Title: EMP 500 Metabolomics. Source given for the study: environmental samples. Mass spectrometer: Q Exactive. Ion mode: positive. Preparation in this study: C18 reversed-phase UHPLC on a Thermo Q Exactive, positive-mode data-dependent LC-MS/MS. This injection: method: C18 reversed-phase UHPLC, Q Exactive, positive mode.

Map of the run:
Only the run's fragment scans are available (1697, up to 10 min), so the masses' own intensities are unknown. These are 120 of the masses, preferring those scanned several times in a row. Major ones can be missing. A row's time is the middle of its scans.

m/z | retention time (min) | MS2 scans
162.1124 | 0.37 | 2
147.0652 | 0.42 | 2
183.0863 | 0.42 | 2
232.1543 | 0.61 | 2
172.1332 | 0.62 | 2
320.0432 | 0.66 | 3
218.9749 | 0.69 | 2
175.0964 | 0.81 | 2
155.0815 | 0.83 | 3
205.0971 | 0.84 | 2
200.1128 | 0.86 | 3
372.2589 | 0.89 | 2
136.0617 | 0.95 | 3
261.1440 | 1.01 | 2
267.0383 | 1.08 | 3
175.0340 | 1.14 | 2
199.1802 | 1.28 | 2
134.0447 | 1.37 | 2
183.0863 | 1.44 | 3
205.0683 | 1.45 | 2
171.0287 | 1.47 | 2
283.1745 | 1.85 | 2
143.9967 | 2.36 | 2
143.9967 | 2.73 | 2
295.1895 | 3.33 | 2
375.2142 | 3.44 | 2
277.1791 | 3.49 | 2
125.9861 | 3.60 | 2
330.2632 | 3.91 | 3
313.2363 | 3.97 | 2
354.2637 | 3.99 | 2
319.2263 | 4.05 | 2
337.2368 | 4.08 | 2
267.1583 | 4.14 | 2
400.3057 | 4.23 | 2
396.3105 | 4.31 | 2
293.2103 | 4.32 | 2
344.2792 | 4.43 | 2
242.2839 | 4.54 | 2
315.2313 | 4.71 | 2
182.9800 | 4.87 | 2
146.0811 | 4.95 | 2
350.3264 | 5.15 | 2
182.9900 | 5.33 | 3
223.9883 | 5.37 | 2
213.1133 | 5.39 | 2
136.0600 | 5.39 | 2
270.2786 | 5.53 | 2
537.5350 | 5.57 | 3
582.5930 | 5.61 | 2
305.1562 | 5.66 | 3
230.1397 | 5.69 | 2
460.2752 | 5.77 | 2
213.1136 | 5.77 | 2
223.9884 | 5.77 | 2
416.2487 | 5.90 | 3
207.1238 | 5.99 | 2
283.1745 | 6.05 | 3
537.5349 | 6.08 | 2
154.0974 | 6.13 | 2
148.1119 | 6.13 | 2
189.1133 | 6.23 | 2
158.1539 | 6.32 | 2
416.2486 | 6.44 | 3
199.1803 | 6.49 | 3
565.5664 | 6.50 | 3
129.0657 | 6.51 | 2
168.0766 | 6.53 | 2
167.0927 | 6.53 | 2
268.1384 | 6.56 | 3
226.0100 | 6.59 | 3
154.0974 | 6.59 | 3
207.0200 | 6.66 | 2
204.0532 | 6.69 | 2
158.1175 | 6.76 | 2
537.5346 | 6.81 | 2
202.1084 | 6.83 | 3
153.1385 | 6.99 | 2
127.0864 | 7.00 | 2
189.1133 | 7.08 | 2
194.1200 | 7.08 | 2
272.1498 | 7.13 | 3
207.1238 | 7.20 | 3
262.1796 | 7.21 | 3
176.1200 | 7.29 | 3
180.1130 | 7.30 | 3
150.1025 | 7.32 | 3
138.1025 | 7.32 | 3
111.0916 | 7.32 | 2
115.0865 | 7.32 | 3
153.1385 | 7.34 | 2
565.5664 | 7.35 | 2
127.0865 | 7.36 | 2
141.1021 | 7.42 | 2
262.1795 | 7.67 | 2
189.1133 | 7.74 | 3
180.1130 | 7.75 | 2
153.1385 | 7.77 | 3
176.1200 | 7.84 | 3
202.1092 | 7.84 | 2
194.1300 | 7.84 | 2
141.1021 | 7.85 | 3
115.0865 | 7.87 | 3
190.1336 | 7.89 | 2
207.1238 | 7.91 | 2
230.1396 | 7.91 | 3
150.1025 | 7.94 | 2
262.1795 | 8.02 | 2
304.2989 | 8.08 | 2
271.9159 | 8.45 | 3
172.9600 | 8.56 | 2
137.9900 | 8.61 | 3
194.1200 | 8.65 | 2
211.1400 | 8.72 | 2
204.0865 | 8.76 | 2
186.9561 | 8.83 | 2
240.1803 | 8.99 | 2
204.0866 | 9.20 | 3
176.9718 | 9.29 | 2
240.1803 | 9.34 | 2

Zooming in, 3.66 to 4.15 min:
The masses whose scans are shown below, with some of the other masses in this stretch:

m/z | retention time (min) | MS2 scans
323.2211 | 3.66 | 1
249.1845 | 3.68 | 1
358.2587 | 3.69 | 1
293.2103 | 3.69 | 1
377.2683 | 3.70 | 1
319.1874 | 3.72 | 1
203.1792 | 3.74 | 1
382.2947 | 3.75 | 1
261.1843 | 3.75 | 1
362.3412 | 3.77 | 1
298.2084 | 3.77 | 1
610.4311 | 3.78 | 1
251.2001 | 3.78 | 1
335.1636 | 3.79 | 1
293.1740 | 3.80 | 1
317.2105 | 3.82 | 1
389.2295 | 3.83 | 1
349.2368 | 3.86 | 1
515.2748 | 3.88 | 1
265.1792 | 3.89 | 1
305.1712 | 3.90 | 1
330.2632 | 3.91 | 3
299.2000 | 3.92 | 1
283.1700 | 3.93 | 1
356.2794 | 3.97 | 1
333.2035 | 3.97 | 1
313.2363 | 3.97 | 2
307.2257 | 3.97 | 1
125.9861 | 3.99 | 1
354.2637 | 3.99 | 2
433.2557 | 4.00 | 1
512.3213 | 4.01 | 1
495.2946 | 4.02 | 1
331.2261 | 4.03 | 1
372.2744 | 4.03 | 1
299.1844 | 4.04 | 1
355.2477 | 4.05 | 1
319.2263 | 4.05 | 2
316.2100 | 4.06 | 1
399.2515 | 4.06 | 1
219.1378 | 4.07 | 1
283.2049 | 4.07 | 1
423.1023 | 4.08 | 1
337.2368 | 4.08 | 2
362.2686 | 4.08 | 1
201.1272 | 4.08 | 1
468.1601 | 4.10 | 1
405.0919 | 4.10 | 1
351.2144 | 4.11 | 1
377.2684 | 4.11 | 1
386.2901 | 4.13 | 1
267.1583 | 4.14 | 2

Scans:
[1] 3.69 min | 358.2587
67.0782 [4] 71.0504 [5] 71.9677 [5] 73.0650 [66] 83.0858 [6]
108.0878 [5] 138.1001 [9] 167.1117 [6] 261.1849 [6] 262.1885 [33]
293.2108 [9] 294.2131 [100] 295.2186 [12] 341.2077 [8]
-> Best ion formula, uncertain: C19H36NO5+. This scan alone may not settle the call. Much of the strong signal is not assigned to this ion.

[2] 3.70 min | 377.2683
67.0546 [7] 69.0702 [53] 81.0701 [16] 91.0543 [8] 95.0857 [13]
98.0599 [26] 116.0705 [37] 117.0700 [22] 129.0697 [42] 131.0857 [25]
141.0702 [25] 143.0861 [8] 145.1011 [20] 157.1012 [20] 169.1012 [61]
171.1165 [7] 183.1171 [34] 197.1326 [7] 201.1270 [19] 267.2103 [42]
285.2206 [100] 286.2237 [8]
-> The ion is C23H37O4+. (p = 0.99).
Assigned peaks: 67.0546 C5H7+; 69.0702 C5H9+; 81.0701 C6H9+; 91.0543 C7H7+; 95.0857 C7H11+; 117.0700 C9H9+; 129.0697 C10H9+; 131.0857 C10H11+; 141.0702 C11H9+; 143.0861 C11H11+; 145.1011 C11H13+; 157.1012 C12H13+; 169.1012 C13H13+; 171.1165 C13H15+; 183.1171 C14H15+; 197.1326 C15H17+; 201.1270 C14H17O+; 267.2103 C20H27+; 285.2206 C20H29O+

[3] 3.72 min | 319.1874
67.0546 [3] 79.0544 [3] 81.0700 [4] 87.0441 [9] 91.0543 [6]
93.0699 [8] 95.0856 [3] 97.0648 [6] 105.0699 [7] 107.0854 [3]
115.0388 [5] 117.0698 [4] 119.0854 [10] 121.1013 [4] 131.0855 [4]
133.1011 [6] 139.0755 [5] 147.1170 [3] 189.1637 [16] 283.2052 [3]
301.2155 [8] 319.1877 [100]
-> Best ion formula, uncertain: C17H28NaO4+. This ion alone may not settle the call. (p = 0.60).
Assigned peaks: 67.0546 C5H7+; 79.0544 C6H7+; 81.0700 C6H9+; 87.0441 C4H7O2+; 91.0543 C7H7+; 93.0699 C7H9+; 95.0856 C7H11+; 97.0648 C6H9O+; 105.0699 C8H9+; 107.0854 C8H11+; 115.0388 C5H7O3+; 117.0698 C9H9+; 119.0854 C9H11+; 121.1013 C9H13+; 131.0855 C10H11+; 133.1011 C10H13+; 139.0755 C8H11O2+; 147.1170 C11H15+; 189.1637 C14H21+; 319.1877 C17H28NaO4+ precursor

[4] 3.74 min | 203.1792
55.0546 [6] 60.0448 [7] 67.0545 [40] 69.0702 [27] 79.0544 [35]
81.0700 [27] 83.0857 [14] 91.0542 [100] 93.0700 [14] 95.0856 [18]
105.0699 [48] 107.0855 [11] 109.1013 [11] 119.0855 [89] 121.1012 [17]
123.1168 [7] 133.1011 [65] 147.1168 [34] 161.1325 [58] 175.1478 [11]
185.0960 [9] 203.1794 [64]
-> The ion is C15H23+. (p = 1.00).
Assigned peaks: 55.0546 C4H7+; 67.0545 C5H7+; 69.0702 C5H9+; 79.0544 C6H7+; 81.0700 C6H9+; 83.0857 C6H11+; 91.0542 C7H7+; 93.0700 C7H9+; 95.0856 C7H11+; 105.0699 C8H9+; 107.0855 C8H11+; 109.1013 C8H13+; 119.0855 C9H11+; 121.1012 C9H13+; 123.1168 C9H15+; 133.1011 C10H13+; 147.1168 C11H15+; 161.1325 C12H17+; 175.1478 C13H19+; 203.1794 C15H23+ precursor

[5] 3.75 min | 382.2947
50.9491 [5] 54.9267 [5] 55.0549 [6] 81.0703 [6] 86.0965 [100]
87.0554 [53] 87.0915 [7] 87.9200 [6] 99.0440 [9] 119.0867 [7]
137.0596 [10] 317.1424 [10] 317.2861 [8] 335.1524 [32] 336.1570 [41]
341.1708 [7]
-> Best ion formula, uncertain: C22H40NO4+. Much of the strong signal is not assigned to this ion.

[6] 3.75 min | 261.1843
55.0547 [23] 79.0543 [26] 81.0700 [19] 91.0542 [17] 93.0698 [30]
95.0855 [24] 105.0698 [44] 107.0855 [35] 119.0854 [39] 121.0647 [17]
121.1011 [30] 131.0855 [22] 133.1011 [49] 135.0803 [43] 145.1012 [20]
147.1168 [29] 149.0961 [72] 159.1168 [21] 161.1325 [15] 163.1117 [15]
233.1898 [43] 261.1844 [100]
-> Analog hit: FA 18:4;O | [M+H-H2O]+ | delta -14.0157 | -CH2. Ion formula C17H25O2+. The formula is firmer than the structure.
Assigned peaks: 55.0547 C4H7+; 79.0543 C6H7+; 81.0700 C6H9+; 91.0542 C7H7+; 93.0698 C7H9+; 95.0855 C7H11+; 105.0698 C8H9+; 107.0855 C8H11+; 119.0854 C9H11+; 121.0647 C8H9O+; 121.1011 C9H13+; 131.0855 C10H11+; 133.1011 C10H13+; 135.0803 C9H11O+; 145.1012 C11H13+; 147.1168 C11H15+; 149.0961 C10H13O+; 159.1168 C12H15+; 161.1325 C12H17+; 163.1117 C11H15O+; 261.1844 C17H25O2+ precursor

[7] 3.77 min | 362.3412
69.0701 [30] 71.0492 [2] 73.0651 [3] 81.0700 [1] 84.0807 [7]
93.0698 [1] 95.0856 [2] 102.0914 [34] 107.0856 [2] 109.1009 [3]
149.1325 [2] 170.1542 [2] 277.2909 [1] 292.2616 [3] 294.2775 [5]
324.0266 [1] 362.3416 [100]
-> Likely formula C24H43NO ([M+H]+, ion C24H44NO+). (p = 0.74).
Assigned peaks: 69.0701 C5H9+; 71.0492 C4H7O+; 73.0651 C4H9O+; 84.0807 C5H10N+; 95.0856 C7H11+; 102.0914 C5H12NO+; 107.0856 C8H11+; 109.1009 C8H13+; 149.1325 C11H17+; 170.1542 C10H20NO+; 294.2775 C19H36NO+; 362.3416 C24H44NO+ precursor

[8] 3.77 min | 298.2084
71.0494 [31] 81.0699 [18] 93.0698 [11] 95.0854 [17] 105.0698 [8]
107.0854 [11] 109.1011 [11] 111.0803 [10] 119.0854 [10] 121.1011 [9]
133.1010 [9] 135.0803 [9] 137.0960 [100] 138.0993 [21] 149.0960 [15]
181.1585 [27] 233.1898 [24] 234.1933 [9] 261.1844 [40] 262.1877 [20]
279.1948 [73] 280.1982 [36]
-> Low-mass fragments fit 95.0854 C7H11+, 93.0698 C7H9+, 81.0699 C6H9+, 71.0494 C4H7O+.

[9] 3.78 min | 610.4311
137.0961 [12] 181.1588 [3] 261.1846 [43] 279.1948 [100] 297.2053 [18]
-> Candidate ion formulas, none certain: C34H60NO8+, score 0.68. Top candidate: [M+H]+ of C34H59NO8. Assuming C34H60NO8+: assigned product ions: 297.2053 C17H29O4+, 279.1948 C17H27O3+, 261.1846 C17H25O2+, 137.0961 C9H13O+.

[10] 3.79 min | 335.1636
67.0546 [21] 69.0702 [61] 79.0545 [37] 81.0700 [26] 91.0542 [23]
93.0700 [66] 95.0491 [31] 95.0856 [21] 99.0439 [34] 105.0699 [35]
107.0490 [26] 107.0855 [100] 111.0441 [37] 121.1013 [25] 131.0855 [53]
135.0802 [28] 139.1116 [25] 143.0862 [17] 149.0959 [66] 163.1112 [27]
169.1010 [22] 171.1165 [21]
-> Candidate ion formulas, none certain: C22H23O3+, score 0.82; C14H27N2O5S+, score 0.11. Assuming C22H23O3+: peaks explained: 171.1165 C13H15+, 169.1010 C13H13+, 163.1112 C11H15O+, 149.0959 C10H13O+, 143.0862 C11H11+, 139.1116 C9H15O+, 135.0802 C9H11O+, 131.0855 C10H11+, 121.1013 C9H13+, 111.0441 C6H7O2+, 107.0855 C8H11+, 107.0490 C7H7O+, 105.0699 C8H9+, 99.0439 C5H7O2+, 95.0856 C7H11+, 95.0491 C6H7O+, 93.0700 C7H9+, 91.0542 C7H7+, 81.0700 C6H9+, 79.0545 C6H7+, 69.0702 C5H9+, 67.0546 C5H7+.

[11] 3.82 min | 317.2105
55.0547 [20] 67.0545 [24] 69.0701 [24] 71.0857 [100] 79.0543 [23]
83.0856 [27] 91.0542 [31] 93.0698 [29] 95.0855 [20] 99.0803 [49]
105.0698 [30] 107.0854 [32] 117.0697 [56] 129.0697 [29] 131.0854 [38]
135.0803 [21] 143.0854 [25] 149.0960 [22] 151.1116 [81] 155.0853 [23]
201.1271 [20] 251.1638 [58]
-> Best ion formula, uncertain: C18H30NaO3+. This ion alone may not settle the call. (p = 0.77).
Assigned peaks: 55.0547 C4H7+; 67.0545 C5H7+; 69.0701 C5H9+; 71.0857 C5H11+; 79.0543 C6H7+; 83.0856 C6H11+; 91.0542 C7H7+; 93.0698 C7H9+; 95.0855 C7H11+; 99.0803 C6H11O+; 105.0698 C8H9+; 107.0854 C8H11+; 117.0697 C9H9+; 129.0697 C10H9+; 131.0854 C10H11+; 135.0803 C9H11O+; 143.0854 C11H11+; 149.0960 C10H13O+; 151.1116 C10H15O+; 155.0853 C12H11+; 251.1638 C15H23O3+

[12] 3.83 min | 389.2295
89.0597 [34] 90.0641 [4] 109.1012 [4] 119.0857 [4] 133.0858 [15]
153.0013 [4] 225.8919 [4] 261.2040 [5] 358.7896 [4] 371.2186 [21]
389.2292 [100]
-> Likely formula C21H34O5 ([M+Na]+, ion C21H34NaO5+). (p = 0.74).
Assigned peaks: 109.1012 C8H13+; 119.0857 C9H11+; 371.2186 C21H32NaO4+; 389.2292 C21H34NaO5+ precursor

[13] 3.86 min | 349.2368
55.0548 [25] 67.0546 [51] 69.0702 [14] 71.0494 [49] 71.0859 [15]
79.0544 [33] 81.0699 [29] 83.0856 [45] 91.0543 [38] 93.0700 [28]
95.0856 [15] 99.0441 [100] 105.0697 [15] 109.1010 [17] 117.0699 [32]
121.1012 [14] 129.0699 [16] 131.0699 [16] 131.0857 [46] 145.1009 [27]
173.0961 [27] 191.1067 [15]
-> Tentatively the lipid FA 20:5;O2 methyl ester (C21H32O4, [M+H]+). (p = 0.50).
Assigned peaks: 55.0548 C4H7+; 67.0546 C5H7+; 69.0702 C5H9+; 71.0494 C4H7O+; 71.0859 C5H11+; 79.0544 C6H7+; 81.0699 C6H9+; 83.0856 C6H11+; 91.0543 C7H7+; 93.0700 C7H9+; 95.0856 C7H11+; 99.0441 C5H7O2+; 105.0697 C8H9+; 109.1010 C8H13+; 117.0699 C9H9+; 121.1012 C9H13+; 129.0699 C10H9+; 131.0699 C6H11O3+; 131.0857 C10H11+; 145.1009 C11H13+; 173.0961 C12H13O+; 191.1067 C12H15O2+

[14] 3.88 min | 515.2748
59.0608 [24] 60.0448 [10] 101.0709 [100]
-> Candidate ion formulas, none certain: C28H39N2O7+, score 0.23. Low-mass fragments fit 101.0709 C4H9N2O+, 60.0448 C2H6NO+, 59.0608 C2H7N2+.

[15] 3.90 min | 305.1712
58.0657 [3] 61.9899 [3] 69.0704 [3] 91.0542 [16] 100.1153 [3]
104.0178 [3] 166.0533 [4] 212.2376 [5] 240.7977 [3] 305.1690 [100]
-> Low-mass fragments fit 91.0542 C7H7+, 69.0704 C5H9+, 58.0657 C3H8N+.

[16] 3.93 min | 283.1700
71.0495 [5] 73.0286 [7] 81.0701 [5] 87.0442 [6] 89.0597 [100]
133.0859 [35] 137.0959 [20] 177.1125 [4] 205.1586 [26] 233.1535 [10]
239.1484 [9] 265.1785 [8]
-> Low-mass fragments fit 89.0597 C4H9O2+, 87.0442 C4H7O2+, 73.0286 C3H5O2+.

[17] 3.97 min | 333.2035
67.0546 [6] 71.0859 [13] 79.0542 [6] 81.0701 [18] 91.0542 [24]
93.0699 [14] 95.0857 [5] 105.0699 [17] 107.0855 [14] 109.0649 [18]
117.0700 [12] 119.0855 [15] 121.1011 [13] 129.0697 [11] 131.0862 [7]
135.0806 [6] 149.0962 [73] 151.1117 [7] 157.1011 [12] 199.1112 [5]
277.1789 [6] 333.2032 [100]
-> Candidate ion formulas, none certain: C18H30NaO4+, score 0.27. Low-mass fragments fit 135.0806 C9H11O+, 131.0862 C10H11+, 129.0697 C10H9+, 121.1011 C9H13+, 119.0855 C9H11+, 117.0700 C9H9+, 107.0855 C8H11+, 105.0699 C8H9+, 95.0857 C7H11+, 93.0699 C7H9+, 91.0542 C7H7+, 81.0701 C6H9+, 79.0542 C6H7+, 71.0859 C5H11+, 67.0546 C5H7+.

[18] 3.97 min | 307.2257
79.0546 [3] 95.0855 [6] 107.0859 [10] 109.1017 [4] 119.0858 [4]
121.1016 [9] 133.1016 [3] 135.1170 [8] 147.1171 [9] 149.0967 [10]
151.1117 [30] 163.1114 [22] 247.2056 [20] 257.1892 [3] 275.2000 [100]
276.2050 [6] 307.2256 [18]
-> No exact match. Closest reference: Canangalia H, COC(=O)C=C(C)CCC1C(C)(O)CCC(O)C1(C)C ([M+H-2H2O]+ 249.1849), shifted by +58.0419 (+C3H6O). Ion formula C19H31O3+. The link is tentative.
Assigned peaks: 79.0546 C6H7+; 95.0855 C7H11+; 107.0859 C8H11+; 109.1017 C8H13+; 119.0858 C9H11+; 121.1016 C9H13+; 133.1016 C10H13+; 135.1170 C10H15+; 147.1171 C11H15+; 149.0967 C10H13O+; 151.1117 C10H15O+; 163.1114 C11H15O+; 247.2056 C17H27O+; 257.1892 C18H25O+; 275.2000 C18H27O2+; 307.2256 C19H31O3+ precursor

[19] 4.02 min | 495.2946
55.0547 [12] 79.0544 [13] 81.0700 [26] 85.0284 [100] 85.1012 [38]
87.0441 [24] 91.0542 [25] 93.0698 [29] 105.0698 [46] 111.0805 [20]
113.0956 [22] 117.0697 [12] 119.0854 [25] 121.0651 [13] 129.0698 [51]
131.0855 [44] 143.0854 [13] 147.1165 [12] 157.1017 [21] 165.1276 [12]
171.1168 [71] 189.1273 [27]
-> Likely formula C27H42O8 ([M+H]+, ion C27H43O8+). This ion alone may not settle the call. (p = 0.81).
Assigned peaks: 55.0547 C4H7+; 79.0544 C6H7+; 81.0700 C6H9+; 85.0284 C4H5O2+; 85.1012 C6H13+; 87.0441 C4H7O2+; 91.0542 C7H7+; 93.0698 C7H9+; 105.0698 C8H9+; 111.0805 C7H11O+; 113.0956 C7H13O+; 117.0697 C9H9+; 119.0854 C9H11+; 121.0651 C8H9O+; 129.0698 C10H9+; 131.0855 C10H11+; 143.0854 C11H11+; 147.1165 C11H15+; 157.1017 C12H13+; 165.1276 C11H17O+; 171.1168 C13H15+; 189.1273 C13H17O+

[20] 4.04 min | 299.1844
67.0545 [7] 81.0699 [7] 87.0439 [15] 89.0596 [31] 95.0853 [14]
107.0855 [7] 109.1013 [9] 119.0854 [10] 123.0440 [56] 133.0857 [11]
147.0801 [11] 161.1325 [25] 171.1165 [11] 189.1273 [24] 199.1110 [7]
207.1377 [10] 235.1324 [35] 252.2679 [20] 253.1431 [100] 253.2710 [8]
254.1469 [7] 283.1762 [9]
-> Likely formula C16H26O5 ([M+H]+, ion C16H27O5+). (p = 0.80).
Assigned peaks: 67.0545 C5H7+; 81.0699 C6H9+; 87.0439 C4H7O2+; 89.0596 C4H9O2+; 95.0853 C7H11+; 107.0855 C8H11+; 109.1013 C8H13+; 119.0854 C9H11+; 123.0440 C7H7O2+; 133.0857 C6H13O3+; 147.0801 C10H11O+; 161.1325 C12H17+; 171.1165 C13H15+; 189.1273 C13H17O+; 199.1110 C14H15O+; 207.1377 C13H19O2+; 235.1324 C14H19O3+; 253.1431 C14H21O4+

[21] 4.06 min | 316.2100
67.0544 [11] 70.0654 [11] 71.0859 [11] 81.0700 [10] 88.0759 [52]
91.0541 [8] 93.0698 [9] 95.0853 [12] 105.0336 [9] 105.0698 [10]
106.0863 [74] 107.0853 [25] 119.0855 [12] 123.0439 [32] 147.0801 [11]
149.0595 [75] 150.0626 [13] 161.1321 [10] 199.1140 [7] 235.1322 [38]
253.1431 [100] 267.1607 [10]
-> Comes out with scan 20, and together they fit one molecule, C16H26O5, as [M+H]+ there and [M+NH4]+ here. So this ion is probably C16H30NO5+.
Assigned peaks: 67.0544 C5H7+; 71.0859 C5H11+; 81.0700 C6H9+; 91.0541 C7H7+; 93.0698 C7H9+; 95.0853 C7H11+; 105.0336 C7H5O+; 105.0698 C8H9+; 107.0853 C8H11+; 119.0855 C9H11+; 123.0439 C7H7O2+; 147.0801 C10H11O+; 149.0595 C9H9O2+; 161.1321 C12H17+; 235.1322 C14H19O3+; 253.1431 C14H21O4+; 267.1607 C15H23O4+

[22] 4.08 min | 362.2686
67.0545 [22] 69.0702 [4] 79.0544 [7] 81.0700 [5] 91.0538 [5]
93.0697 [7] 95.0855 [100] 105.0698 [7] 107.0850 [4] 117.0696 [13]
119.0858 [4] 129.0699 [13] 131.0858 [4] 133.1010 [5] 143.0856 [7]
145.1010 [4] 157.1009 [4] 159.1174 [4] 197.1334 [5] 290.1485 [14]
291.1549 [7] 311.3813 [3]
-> The ion is C22H36NO3+. (p = 1.00).
Assigned peaks: 67.0545 C5H7+; 69.0702 C5H9+; 79.0544 C6H7+; 81.0700 C6H9+; 91.0538 C7H7+; 93.0697 C7H9+; 95.0855 C7H11+; 105.0698 C8H9+; 117.0696 C9H9+; 119.0858 C9H11+; 129.0699 C10H9+; 131.0858 C10H11+; 133.1010 C10H13+; 143.0856 C11H11+; 157.1009 C12H13+; 159.1174 C12H15+; 197.1334 C15H17+

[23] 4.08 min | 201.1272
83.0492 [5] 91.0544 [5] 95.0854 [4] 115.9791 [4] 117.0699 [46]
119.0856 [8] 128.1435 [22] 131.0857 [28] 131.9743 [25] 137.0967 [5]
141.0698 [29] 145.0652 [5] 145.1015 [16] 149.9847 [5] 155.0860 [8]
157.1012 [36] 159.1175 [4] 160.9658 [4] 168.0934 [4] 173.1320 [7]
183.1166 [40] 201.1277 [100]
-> The ion is C14H17O+. (p = 1.00).
Assigned peaks: 83.0492 C5H7O+; 91.0544 C7H7+; 95.0854 C7H11+; 117.0699 C9H9+; 119.0856 C9H11+; 131.0857 C10H11+; 137.0967 C9H13O+; 141.0698 C11H9+; 145.0652 C10H9O+; 145.1015 C11H13+; 155.0860 C12H11+; 157.1012 C12H13+; 159.1175 C12H15+; 173.1320 C13H17+; 183.1166 C14H15+; 201.1277 C14H17O+ precursor

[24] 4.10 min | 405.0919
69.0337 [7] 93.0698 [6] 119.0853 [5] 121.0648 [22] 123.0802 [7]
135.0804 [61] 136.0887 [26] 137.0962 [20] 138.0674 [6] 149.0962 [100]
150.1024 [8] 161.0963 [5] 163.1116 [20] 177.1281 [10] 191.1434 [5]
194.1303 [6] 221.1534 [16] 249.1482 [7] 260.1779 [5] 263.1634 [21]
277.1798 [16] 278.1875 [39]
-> Low-mass fragments fit 137.0962 C9H13O+, 119.0853 C9H11+, 93.0698 C7H9+, 69.0337 C4H5O+.

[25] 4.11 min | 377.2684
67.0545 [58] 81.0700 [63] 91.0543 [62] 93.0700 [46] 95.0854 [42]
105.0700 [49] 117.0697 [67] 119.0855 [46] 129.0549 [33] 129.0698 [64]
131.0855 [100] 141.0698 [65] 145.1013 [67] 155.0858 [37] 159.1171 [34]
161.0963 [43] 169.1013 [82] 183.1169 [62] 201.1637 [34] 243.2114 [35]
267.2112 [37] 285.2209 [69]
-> The ion is C23H37O4+. (p = 0.99).
Assigned peaks: 67.0545 C5H7+; 81.0700 C6H9+; 91.0543 C7H7+; 93.0700 C7H9+; 95.0854 C7H11+; 105.0700 C8H9+; 117.0697 C9H9+; 119.0855 C9H11+; 129.0549 C6H9O3+; 129.0698 C10H9+; 131.0855 C10H11+; 141.0698 C11H9+; 145.1013 C11H13+; 155.0858 C12H11+; 159.1171 C12H15+; 161.0963 C11H13O+; 169.1013 C13H13+; 183.1169 C14H15+; 201.1637 C15H21+; 243.2114 C18H27+; 267.2112 C20H27+; 285.2209 C20H29O+

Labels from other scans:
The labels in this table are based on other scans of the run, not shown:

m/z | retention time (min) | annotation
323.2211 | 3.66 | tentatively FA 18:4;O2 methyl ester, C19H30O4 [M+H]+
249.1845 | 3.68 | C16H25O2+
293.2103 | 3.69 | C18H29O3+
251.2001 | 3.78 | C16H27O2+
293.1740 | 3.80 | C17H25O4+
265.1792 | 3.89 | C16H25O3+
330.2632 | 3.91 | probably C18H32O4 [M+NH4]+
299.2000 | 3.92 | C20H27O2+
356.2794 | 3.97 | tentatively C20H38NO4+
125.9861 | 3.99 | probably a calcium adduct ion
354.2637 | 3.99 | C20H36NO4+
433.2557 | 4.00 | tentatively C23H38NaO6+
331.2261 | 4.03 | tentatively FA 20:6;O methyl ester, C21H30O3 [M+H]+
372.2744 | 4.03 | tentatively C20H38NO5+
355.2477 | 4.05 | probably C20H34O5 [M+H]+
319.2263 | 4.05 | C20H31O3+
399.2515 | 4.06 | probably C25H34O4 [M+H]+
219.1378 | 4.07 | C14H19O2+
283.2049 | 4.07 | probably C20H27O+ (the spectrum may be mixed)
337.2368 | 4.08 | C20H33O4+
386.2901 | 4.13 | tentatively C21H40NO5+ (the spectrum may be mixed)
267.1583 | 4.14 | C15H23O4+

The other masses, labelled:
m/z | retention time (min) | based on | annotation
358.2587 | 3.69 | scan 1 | tentatively C19H36NO5+ (the spectrum may be mixed)
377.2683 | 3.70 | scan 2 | C23H37O4+
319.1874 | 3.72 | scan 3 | tentatively C17H28NaO4+
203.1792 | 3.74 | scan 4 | C15H23+
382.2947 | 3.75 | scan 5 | tentatively C22H40NO4+ (the spectrum may be mixed)
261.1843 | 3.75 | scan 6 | C17H25O2+
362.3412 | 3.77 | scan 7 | probably C24H43NO [M+H]+
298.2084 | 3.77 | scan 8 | unassigned
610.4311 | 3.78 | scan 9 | unassigned
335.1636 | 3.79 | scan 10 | unassigned
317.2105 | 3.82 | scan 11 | tentatively C18H30NaO3+
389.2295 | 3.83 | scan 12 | probably C21H34O5 [M+Na]+
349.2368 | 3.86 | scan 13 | tentatively FA 20:5;O2 methyl ester, C21H32O4 [M+H]+
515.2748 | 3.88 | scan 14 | unassigned
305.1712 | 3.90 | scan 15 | unassigned
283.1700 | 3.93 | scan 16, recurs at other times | unassigned (perhaps background, or a peak's tail)
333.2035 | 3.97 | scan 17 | unassigned
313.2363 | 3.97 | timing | probably [M+H]+ of the molecule that gives 330.2632 (C18H32O4)
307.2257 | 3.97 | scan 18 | C19H31O3+
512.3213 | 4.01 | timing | probably [M+NH4]+ of the molecule that gives 495.2946 (C27H42O8)
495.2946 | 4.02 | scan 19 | probably C27H42O8 [M+H]+
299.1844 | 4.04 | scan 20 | probably C16H26O5 [M+H]+
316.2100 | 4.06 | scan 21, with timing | probably [M+NH4]+ of the molecule that gives 299.1844 (C16H26O5)
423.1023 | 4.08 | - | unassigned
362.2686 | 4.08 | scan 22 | C22H36NO3+
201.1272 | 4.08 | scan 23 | C14H17O+
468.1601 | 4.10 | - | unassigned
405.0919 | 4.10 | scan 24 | unassigned
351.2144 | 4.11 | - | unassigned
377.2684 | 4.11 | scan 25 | C23H37O4+

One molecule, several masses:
- At 3.91 min, 2 masses probably come from one molecule, C18H32O4: 330.2632 [M+NH4]+ and 313.2363 [M+H]+.
- At 4.02 min, 2 masses probably come from one molecule, C27H42O8: 495.2946 [M+H]+ and 512.3213 [M+NH4]+.
- At 4.04 min, 2 masses probably come from one molecule, C16H26O5: 299.1844 [M+H]+ and 316.2100 [M+NH4]+.